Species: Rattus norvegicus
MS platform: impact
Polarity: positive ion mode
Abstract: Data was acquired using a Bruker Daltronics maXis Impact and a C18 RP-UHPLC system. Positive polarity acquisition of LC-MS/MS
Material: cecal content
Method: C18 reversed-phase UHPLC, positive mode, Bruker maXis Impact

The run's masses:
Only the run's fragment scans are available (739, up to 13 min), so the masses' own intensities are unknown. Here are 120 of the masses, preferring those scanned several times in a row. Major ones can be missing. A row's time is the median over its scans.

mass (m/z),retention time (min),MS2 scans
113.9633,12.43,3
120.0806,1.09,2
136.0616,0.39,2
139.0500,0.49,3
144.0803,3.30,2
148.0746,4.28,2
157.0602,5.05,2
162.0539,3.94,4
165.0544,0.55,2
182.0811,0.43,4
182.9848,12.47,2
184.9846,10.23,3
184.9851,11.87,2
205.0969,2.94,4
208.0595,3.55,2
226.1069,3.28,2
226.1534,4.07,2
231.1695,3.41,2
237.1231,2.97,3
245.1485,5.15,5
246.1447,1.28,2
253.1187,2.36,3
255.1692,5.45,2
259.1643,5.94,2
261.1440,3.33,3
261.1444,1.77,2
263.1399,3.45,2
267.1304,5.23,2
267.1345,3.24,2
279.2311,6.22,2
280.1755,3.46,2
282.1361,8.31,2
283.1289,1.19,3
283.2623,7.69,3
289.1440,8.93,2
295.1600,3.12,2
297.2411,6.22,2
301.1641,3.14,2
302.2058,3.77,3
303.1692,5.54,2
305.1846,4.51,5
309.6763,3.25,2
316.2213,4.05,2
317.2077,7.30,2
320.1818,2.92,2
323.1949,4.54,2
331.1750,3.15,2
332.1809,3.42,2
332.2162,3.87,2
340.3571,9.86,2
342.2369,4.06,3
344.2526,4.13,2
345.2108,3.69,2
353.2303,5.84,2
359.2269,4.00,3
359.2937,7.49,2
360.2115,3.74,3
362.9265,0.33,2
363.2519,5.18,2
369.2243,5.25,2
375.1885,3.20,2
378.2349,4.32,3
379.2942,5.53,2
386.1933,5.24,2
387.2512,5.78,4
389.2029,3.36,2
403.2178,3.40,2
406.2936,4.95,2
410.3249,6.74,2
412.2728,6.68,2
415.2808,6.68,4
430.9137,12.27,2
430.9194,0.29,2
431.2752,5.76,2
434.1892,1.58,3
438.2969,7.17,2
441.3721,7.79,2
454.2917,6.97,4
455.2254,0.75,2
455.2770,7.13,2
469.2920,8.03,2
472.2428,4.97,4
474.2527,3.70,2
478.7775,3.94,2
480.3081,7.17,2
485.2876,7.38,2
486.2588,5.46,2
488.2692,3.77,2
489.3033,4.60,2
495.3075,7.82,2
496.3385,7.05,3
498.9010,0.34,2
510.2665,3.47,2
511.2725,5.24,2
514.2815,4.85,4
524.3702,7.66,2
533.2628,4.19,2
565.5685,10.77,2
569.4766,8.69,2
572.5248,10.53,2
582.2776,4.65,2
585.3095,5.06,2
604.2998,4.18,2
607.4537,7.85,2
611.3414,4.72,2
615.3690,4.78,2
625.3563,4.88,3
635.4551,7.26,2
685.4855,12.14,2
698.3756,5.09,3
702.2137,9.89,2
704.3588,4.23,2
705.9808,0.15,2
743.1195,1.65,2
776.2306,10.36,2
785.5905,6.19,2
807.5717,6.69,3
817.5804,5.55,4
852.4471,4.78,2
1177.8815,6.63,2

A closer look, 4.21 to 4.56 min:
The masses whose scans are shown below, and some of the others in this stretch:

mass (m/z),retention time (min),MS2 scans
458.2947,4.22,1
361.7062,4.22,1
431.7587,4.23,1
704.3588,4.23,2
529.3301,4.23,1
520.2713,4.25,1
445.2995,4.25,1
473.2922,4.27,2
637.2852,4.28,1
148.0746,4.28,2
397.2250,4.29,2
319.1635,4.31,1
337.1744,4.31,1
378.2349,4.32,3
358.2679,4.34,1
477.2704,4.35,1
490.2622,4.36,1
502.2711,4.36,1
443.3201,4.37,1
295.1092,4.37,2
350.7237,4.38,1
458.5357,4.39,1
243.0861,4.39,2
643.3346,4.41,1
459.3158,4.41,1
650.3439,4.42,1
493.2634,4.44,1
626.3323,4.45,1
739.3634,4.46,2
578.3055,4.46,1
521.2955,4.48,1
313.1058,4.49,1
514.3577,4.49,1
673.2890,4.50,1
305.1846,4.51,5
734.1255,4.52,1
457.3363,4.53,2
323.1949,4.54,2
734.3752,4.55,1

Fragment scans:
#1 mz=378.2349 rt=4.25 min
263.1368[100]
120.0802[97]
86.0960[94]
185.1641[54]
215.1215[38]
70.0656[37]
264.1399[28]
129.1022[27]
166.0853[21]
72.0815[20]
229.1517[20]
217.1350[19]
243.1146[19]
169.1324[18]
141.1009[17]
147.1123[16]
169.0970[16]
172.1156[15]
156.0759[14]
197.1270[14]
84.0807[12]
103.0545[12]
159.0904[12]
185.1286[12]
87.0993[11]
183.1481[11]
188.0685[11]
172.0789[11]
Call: Likely formula C20H31N3O4 ([M+H]+, ion C20H32N3O4+). A better scan would help confirm this. Confidence 0.70.
Candidates for C20H31N3O4 [M+H]+, with the chance of each: Val-Leu-Phe, CC(C)CC(NC(=O)C(N)C(C)C)C(=O)NC(Cc1ccccc1)C(=O)O 12%; Val-Ile-Phe, CCC(C)C(NC(=O)C(N)C(C)C)C(=O)NC(Cc1ccccc1)C(=O)O 5%; something else 83%
Peaks: m/z 70.0656 C4H8N+; m/z 72.0815 C4H10N+; m/z 84.0807 C5H10N+; m/z 86.0960 C5H12N+; m/z 103.0545 C8H7+; m/z 141.1009 C7H13N2O+; m/z 147.1123 C6H15N2O2+; m/z 156.0759 C6H10N3O2+; m/z 159.0904 C10H11N2+; m/z 166.0853 C9H12NO2+; m/z 169.0970 C8H13N2O2+; m/z 169.1324 C9H17N2O+; m/z 183.1481 C10H19N2O+; m/z 185.1286 C9H17N2O2+; m/z 185.1641 C10H21N2O+; m/z 197.1270 C10H17N2O2+; m/z 263.1368 C14H19N2O3+

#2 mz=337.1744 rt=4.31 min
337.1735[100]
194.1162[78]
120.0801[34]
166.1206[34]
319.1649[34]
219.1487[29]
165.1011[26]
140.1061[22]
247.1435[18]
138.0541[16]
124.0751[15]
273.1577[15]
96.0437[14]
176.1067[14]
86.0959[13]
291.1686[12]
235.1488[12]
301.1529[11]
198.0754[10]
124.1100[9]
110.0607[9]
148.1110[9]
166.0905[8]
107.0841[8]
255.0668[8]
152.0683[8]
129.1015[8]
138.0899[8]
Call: Tentative composition C17H25N2O5+. Confidence 0.66.
Peaks: m/z 86.0959 C5H12N+; m/z 96.0437 C5H6NO+; m/z 107.0841 C8H11+; m/z 124.0751 C7H10NO+; m/z 138.0541 C7H8NO2+; m/z 138.0899 C8H12NO+; m/z 140.1061 C8H14NO+; m/z 148.1110 C10H14N+; m/z 165.1011 C9H13N2O+; m/z 176.1067 C11H14NO+; m/z 194.1162 C11H16NO2+; m/z 198.0754 C9H12NO4+; m/z 219.1487 C13H19N2O+; m/z 247.1435 C14H19N2O2+ (loss of C3H6O3); m/z 273.1577 C16H21N2O2+ (loss of CH2O2 + H2O); m/z 291.1686 C16H23N2O3+ (loss of CH2O2); m/z 301.1529 C17H21N2O3+ (loss of 2 H2O); m/z 319.1649 C17H23N2O4+ (loss of H2O); m/z 337.1735 C17H25N2O5+ precursor

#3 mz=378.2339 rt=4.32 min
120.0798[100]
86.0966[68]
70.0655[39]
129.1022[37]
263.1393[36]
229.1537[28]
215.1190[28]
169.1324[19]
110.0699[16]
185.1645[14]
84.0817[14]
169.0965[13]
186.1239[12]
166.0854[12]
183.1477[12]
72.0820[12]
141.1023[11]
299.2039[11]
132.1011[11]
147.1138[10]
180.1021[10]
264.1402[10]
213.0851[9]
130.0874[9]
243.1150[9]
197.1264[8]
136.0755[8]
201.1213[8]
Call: Fragments with one fitting formula: 141.1023 C7H13N2O+, 136.0755 C8H10NO+, 86.0966 C5H12N+, 70.0655 C4H8N+. Candidate ion formulas, none certain: C15H32N5O6+ 0.10. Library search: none.

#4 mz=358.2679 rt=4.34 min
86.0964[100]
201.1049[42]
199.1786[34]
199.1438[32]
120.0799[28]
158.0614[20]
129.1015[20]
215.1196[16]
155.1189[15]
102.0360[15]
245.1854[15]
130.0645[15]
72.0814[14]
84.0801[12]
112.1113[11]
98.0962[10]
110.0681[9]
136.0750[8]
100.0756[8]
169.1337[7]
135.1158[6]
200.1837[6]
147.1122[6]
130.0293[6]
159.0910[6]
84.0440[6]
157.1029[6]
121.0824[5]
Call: Likely formula C18H35N3O4 ([M+H]+, ion C18H36N3O4+). A better scan would help confirm this. Confidence 0.91.
Candidates for C18H35N3O4 [M+H]+, with the chance of each: Leu-leu-leu, CC(C)CC(N)C(=O)NC(CC(C)C)C(=O)NC(CC(C)C)C(=O)O 12%; Leu-Leu-Ile, CCC(C)C(NC(=O)C(CC(C)C)NC(=O)C(N)CC(C)C)C(=O)O 3%; Ile-Ile-Ile, CCC(C)C(N)C(=O)NC(C(=O)NC(C(=O)O)C(C)CC)C(C)CC 3%; something else 82%
Peaks: m/z 72.0814 C4H10N+; m/z 84.0440 C4H6NO+; m/z 84.0801 C5H10N+; m/z 86.0964 C5H12N+; m/z 98.0962 C6H12N+; m/z 100.0756 C5H10NO+; m/z 112.1113 C7H14N+; m/z 130.0645 C9H8N+; m/z 135.1158 C10H15+; m/z 136.0750 C8H10NO+; m/z 147.1122 C6H15N2O2+; m/z 159.0910 C10H11N2+; m/z 169.1337 C9H17N2O+; m/z 199.1438 C10H19N2O2+; m/z 199.1786 C11H23N2O+; m/z 245.1854 C12H25N2O3+

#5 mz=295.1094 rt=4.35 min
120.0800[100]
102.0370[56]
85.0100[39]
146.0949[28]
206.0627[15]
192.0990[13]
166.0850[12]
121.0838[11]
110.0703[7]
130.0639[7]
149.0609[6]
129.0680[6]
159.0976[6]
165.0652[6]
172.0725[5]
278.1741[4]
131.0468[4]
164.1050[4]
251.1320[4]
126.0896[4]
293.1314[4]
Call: Likely formula C14H18N2O3S ([M+H]+, ion C14H19N2O3S+). Confidence 0.89.
Candidates for C14H18N2O3S [M+H]+, with the chance of each: CC1NC(C(=O)NC(Cc2ccccc2)C(=O)O)CS1 20%; something else 80%
Peaks: m/z 85.0100 C4H5S+; m/z 102.0370 C4H8NS+; m/z 130.0639 C9H8N+; m/z 146.0949 C10H12N+; m/z 165.0652 C8H9N2O2+; m/z 166.0850 C9H12NO2+; m/z 206.0627 C11H12NOS+ (loss of C3H7NO2)

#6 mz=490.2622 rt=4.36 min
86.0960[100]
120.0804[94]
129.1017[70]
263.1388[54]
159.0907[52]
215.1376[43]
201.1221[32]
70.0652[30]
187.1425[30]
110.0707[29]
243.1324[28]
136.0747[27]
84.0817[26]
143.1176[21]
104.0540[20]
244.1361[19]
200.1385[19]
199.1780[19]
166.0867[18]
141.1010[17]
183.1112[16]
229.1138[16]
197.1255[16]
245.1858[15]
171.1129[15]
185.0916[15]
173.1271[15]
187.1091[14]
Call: Fragments with one fitting formula: 159.0907 C10H11N2+, 143.1176 C7H15N2O+, 86.0960 C5H12N+, 70.0652 C4H8N+. Formula: undetermined. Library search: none.

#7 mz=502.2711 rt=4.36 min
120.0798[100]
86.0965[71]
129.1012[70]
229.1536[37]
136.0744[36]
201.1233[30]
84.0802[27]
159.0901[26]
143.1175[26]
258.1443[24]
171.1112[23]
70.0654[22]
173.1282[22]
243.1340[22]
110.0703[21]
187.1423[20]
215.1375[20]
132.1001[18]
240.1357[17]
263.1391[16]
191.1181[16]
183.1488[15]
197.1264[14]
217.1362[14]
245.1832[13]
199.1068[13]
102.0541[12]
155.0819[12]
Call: Fragments with one fitting formula: 110.0703 C5H8N3+, 102.0541 C4H8NO2+, 86.0965 C5H12N+, 84.0802 C5H10N+, 70.0654 C4H8N+. Formula: undetermined. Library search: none.

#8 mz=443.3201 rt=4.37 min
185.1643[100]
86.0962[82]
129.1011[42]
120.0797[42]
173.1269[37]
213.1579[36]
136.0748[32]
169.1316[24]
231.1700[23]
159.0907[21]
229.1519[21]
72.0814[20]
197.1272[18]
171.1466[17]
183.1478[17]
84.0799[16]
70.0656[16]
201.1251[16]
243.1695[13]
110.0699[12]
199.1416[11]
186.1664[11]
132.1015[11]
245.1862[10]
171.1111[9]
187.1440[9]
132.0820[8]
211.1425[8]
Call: Tentative composition C22H43N4O5+. Confidence 0.69.
Peaks: m/z 70.0656 C4H8N+; m/z 72.0814 C4H10N+; m/z 84.0799 C5H10N+; m/z 86.0962 C5H12N+; m/z 110.0699 C5H8N3+; m/z 132.1015 C6H14NO2+; m/z 136.0748 C8H10NO+; m/z 159.0907 C10H11N2+; m/z 171.1111 C8H15N2O2+; m/z 173.1269 C8H17N2O2+; m/z 183.1478 C10H19N2O+; m/z 185.1643 C10H21N2O+; m/z 187.1440 C9H19N2O2+; m/z 197.1272 C10H17N2O2+; m/z 201.1251 C12H15N3+•; m/z 211.1425 C11H19N2O2+; m/z 213.1579 C11H21N2O2+; m/z 231.1700 C11H23N2O3+; m/z 243.1695 C12H23N2O3+; m/z 245.1862 C12H25N2O3+

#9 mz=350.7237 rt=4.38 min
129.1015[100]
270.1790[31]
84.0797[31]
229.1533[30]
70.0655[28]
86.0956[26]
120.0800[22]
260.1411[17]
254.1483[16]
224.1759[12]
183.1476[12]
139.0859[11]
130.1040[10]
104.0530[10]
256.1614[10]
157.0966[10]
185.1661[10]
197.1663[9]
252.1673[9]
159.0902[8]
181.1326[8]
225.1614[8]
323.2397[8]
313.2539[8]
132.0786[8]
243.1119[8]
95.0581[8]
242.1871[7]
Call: Fragments with one fitting formula: 86.0956 C5H12N+, 84.0797 C5H10N+, 70.0655 C4H8N+. Formula: undetermined. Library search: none.

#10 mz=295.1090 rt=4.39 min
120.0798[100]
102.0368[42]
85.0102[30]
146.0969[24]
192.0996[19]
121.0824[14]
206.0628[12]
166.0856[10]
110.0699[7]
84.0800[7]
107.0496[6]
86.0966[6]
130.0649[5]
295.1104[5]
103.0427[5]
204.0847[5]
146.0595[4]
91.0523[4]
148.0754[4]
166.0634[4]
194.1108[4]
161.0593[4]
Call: Likely formula C14H18N2O3S ([M+H]+, ion C14H19N2O3S+). Confidence 0.88.
Candidates for C14H18N2O3S [M+H]+, with the chance of each: CC1NC(C(=O)NC(Cc2ccccc2)C(=O)O)CS1 20%; something else 80%
Peaks: m/z 84.0800 C5H10N+; m/z 85.0102 C4H5S+; m/z 86.0966 C5H12N+; m/z 102.0368 C4H8NS+; m/z 107.0496 C7H7O+; m/z 130.0649 C9H8N+; m/z 146.0595 C9H8NO+; m/z 146.0969 C10H12N+; m/z 148.0754 C9H10NO+; m/z 166.0856 C9H12NO2+; m/z 206.0628 C11H12NOS+ (loss of C3H7NO2); m/z 295.1104 C14H19N2O3S+ precursor

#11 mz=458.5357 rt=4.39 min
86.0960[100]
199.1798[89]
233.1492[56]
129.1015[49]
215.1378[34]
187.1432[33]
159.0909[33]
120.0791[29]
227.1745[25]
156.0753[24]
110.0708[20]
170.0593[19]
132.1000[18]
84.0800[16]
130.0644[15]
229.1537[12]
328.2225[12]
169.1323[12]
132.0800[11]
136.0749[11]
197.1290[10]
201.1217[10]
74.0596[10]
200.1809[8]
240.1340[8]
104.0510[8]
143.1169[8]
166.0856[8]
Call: Fragments with one fitting formula: 159.0909 C10H11N2+, 156.0753 C6H10N3O2+, 132.0800 C9H10N+, 130.0644 C9H8N+, 86.0960 C5H12N+, 84.0800 C5H10N+, 74.0596 C3H8NO+. Formula: undetermined. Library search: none.

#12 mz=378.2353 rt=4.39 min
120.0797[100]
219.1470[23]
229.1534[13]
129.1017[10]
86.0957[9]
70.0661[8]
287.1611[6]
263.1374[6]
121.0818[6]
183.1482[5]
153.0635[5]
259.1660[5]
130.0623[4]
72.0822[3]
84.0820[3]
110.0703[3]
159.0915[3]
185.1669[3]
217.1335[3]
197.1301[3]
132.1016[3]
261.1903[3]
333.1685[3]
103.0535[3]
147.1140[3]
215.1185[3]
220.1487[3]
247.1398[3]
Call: Likely formula C20H31N3O4 ([M+H]+, ion C20H32N3O4+). Confidence 0.94.
Candidates for C20H31N3O4 [M+H]+, with the chance of each: Phe-Val-Ile, CCC(C)C(NC(=O)C(NC(=O)C(N)Cc1ccccc1)C(C)C)C(=O)O 5%; Phe-Leu-Val, CC(C)CC(NC(=O)C(N)Cc1ccccc1)C(=O)NC(C(=O)O)C(C)C 5%; Phe-Ile-Val, CCC(C)C(NC(=O)C(N)Cc1ccccc1)C(=O)NC(C(=O)O)C(C)C 4%; something else 86%
Peaks: m/z 86.0957 C5H12N+; m/z 183.1482 C10H19N2O+; m/z 219.1470 C13H19N2O+; m/z 229.1534 C11H21N2O3+; m/z 263.1374 C14H19N2O3+

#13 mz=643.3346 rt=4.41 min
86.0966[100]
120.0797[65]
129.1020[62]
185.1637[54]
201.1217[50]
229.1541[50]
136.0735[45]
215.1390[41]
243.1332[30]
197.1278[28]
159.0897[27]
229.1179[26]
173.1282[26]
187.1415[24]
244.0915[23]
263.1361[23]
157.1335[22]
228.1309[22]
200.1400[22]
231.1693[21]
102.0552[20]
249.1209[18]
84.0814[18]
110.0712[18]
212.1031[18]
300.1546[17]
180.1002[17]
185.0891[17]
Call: Fragments with one fitting formula: 157.1335 C8H17N2O+, 102.0552 C4H8NO2+, 86.0966 C5H12N+, 84.0814 C5H10N+. Formula: undetermined. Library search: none.

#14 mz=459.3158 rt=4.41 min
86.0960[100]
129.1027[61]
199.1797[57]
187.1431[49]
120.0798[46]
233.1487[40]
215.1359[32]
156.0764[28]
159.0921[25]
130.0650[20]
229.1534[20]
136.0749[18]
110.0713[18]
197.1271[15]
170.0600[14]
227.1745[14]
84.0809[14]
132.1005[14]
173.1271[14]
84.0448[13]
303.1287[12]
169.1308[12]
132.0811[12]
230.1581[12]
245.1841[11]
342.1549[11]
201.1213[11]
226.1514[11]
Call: Tentative composition C22H43N4O6+. Confidence 0.52.
Peaks: m/z 84.0448 C4H6NO+; m/z 84.0809 C5H10N+; m/z 86.0960 C5H12N+; m/z 110.0713 C5H8N3+; m/z 130.0650 C9H8N+; m/z 132.0811 C9H10N+; m/z 132.1005 C6H14NO2+; m/z 136.0749 C8H10NO+; m/z 156.0764 C6H10N3O2+; m/z 159.0921 C10H11N2+; m/z 170.0600 C11H8NO+; m/z 173.1271 C8H17N2O2+; m/z 187.1431 C9H19N2O2+; m/z 197.1271 C10H17N2O2+; m/z 199.1797 C11H23N2O+; m/z 201.1213 C9H17N2O3+; m/z 227.1745 C12H23N2O2+; m/z 229.1534 C11H21N2O3+; m/z 233.1487 C10H21N2O4+; m/z 245.1841 C12H25N2O3+; m/z 303.1287 C11H19N4O6+

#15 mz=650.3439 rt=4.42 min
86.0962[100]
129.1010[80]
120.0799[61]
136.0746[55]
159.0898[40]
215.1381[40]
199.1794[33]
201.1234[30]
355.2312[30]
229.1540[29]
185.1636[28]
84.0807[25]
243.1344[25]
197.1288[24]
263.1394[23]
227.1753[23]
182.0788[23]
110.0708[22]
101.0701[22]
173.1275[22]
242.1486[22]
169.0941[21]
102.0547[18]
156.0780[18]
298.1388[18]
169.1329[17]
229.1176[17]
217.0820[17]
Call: Fragments with one fitting formula: 102.0547 C4H8NO2+, 101.0701 C4H9N2O+, 86.0962 C5H12N+, 84.0807 C5H10N+. Formula: undetermined. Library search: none.

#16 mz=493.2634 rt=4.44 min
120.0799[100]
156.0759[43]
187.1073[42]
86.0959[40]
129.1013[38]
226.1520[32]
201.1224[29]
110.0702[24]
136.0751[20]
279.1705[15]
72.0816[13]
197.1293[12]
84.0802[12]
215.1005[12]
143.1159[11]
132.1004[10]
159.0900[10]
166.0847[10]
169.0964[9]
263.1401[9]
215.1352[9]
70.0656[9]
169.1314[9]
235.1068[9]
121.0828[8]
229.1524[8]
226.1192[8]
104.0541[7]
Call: Tentative composition C24H37N4O7+. Confidence 0.54.
Peaks: m/z 70.0656 C4H8N+; m/z 84.0802 C5H10N+; m/z 86.0959 C5H12N+; m/z 110.0702 C5H8N3+; m/z 136.0751 C8H10NO+; m/z 156.0759 C6H10N3O2+; m/z 166.0847 C9H12NO2+; m/z 169.0964 C8H13N2O2+; m/z 187.1073 C8H15N2O3+; m/z 201.1224 C9H17N2O3+; m/z 215.1005 C9H15N2O4+; m/z 229.1524 C11H21N2O3+; m/z 235.1068 C12H15N2O3+; m/z 279.1705 C15H23N2O3+

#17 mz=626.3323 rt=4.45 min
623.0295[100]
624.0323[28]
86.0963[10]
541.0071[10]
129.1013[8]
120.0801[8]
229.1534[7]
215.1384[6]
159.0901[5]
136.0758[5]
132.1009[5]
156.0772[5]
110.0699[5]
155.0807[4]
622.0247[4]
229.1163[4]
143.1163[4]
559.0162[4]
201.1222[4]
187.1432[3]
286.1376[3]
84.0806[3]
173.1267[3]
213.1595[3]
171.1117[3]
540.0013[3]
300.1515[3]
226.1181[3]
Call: Fragments with one fitting formula: 136.0758 C8H10NO+, 86.0963 C5H12N+. Formula: undetermined. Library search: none.

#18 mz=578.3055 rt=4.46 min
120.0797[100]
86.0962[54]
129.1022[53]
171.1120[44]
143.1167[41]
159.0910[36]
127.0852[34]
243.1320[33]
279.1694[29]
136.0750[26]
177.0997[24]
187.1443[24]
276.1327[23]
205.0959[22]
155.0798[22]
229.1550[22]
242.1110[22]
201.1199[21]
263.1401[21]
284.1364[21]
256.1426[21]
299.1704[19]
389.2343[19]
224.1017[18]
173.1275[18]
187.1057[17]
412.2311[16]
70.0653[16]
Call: Fragments with one fitting formula: 159.0910 C10H11N2+, 86.0962 C5H12N+, 70.0653 C4H8N+. Formula: undetermined. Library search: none.

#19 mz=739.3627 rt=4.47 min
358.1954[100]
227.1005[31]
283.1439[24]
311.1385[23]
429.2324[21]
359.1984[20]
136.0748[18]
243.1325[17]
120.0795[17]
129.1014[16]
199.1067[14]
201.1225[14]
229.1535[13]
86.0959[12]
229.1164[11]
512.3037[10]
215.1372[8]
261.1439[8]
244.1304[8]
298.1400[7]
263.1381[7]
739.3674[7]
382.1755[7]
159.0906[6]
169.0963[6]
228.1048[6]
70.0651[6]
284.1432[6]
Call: Likely formula C37H50N6O10 ([M+H]+, ion C37H51N6O10+). Confidence 0.90. Class: Polypeptides.
Peaks: m/z 70.0651 C4H8N+; m/z 86.0959 C5H12N+; m/z 136.0748 C8H10NO+; m/z 159.0906 C10H11N2+; m/z 169.0963 C8H13N2O2+; m/z 199.1067 C9H15N2O3+; m/z 201.1225 C9H17N2O3+; m/z 215.1372 C10H19N2O3+; m/z 229.1164 C10H17N2O4+; m/z 229.1535 C11H21N2O3+; m/z 243.1325 C11H19N2O4+; m/z 263.1381 C14H19N2O3+; m/z 283.1439 C17H19N2O2+; m/z 311.1385 C18H19N2O3+; m/z 358.1954 C16H28N3O6+; m/z 382.1755 C21H24N3O4+; m/z 429.2324 C19H33N4O7+; m/z 739.3674 C37H51N6O10+ precursor

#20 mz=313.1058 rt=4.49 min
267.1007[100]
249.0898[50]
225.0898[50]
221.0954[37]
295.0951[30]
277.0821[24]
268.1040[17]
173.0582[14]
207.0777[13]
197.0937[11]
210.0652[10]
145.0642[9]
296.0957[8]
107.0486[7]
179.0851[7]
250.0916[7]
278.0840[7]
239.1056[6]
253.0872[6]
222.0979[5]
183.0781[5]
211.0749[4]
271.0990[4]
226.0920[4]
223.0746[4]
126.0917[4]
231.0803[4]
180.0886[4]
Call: Likely formula C18H16O5 ([M+H]+, ion C18H17O5+). Confidence 0.90.
Peaks: m/z 107.0486 C7H7O+; m/z 145.0642 C10H9O+; m/z 173.0582 C11H9O2+; m/z 179.0851 C14H11+; m/z 211.0749 C14H11O2+; m/z 221.0954 C16H13O+ (loss of C2H4O4); m/z 223.0746 C15H11O2+ (loss of C3H6O3); m/z 225.0898 C15H13O2+ (loss of C3H4O3); m/z 239.1056 C16H15O2+ (loss of C2H2O3); m/z 249.0898 C17H13O2+ (loss of CH2O2 + H2O); m/z 267.1007 C17H15O3+ (loss of CH2O2); m/z 295.0951 C18H15O4+ (loss of H2O)

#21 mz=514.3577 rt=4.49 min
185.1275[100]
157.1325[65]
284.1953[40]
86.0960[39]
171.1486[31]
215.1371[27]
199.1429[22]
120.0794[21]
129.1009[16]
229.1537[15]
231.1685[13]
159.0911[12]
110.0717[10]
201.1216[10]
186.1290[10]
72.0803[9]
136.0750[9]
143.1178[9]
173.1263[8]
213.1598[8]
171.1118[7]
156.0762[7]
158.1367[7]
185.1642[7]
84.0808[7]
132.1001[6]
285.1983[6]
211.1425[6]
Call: Likely formula C25H47N5O6 ([M+H]+, ion C25H48N5O6+). Confidence 0.83.
Peaks: m/z 72.0803 C4H10N+; m/z 84.0808 C5H10N+; m/z 86.0960 C5H12N+; m/z 110.0717 C5H8N3+; m/z 136.0750 C8H10NO+; m/z 143.1178 C7H15N2O+; m/z 156.0762 C6H10N3O2+; m/z 157.1325 C8H17N2O+; m/z 159.0911 C10H11N2+; m/z 171.1118 C8H15N2O2+; m/z 171.1486 C9H19N2O+; m/z 185.1275 C9H17N2O2+; m/z 185.1642 C10H21N2O+; m/z 199.1429 C10H19N2O2+; m/z 201.1216 C9H17N2O3+; m/z 211.1425 C11H19N2O2+; m/z 213.1598 C11H21N2O2+; m/z 229.1537 C11H21N2O3+; m/z 231.1685 C11H23N2O3+; m/z 284.1953 C14H26N3O3+

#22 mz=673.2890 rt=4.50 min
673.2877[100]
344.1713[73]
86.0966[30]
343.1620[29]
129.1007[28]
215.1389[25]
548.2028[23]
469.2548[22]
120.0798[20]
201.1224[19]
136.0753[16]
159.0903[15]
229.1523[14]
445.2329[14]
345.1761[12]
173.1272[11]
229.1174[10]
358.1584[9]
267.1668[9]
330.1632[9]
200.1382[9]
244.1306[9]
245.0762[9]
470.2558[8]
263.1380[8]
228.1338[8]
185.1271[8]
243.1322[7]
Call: Fragments with one fitting formula: 159.0903 C10H11N2+, 86.0966 C5H12N+. Formula: undetermined. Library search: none.

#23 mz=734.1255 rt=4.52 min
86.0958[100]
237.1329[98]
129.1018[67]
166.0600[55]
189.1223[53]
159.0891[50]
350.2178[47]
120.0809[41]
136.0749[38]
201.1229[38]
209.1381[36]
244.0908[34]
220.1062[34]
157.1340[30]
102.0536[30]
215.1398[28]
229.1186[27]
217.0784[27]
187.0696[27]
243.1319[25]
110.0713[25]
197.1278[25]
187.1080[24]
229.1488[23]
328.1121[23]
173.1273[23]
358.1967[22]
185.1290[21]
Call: Fragments with one fitting formula: 102.0536 C4H8NO2+, 86.0958 C5H12N+. Formula: undetermined. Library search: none.

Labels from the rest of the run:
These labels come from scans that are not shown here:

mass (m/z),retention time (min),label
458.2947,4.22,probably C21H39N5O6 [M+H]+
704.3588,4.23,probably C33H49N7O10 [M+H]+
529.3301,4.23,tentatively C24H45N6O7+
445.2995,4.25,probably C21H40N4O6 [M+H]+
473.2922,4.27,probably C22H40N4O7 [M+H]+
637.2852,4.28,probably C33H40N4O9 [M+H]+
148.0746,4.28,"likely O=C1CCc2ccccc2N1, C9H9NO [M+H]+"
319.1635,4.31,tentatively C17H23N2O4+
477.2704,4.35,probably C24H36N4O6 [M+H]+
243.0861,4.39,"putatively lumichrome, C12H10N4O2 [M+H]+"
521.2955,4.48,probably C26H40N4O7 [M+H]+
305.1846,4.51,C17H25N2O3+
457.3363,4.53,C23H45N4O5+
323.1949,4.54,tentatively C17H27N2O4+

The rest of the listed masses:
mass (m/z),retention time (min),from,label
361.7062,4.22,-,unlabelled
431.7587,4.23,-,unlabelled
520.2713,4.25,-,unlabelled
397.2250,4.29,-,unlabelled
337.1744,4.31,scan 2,tentatively C17H25N2O5+
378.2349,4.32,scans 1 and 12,probably C20H31N3O4 [M+H]+
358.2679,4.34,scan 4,probably C18H35N3O4 [M+H]+
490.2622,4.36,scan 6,unlabelled
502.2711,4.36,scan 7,unlabelled
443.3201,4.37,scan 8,tentatively C22H43N4O5+
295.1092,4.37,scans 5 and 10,probably C14H18N2O3S [M+H]+
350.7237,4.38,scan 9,unlabelled
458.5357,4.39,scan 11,unlabelled
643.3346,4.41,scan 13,unlabelled
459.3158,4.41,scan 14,tentatively C22H43N4O6+
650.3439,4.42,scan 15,unlabelled
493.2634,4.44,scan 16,tentatively C24H37N4O7+
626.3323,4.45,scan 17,unlabelled
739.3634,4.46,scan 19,probably C37H50N6O10 [M+H]+
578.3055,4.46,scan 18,unlabelled
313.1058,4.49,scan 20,probably C18H16O5 [M+H]+
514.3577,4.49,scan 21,probably C25H47N5O6 [M+H]+
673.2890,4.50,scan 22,unlabelled
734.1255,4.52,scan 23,unlabelled
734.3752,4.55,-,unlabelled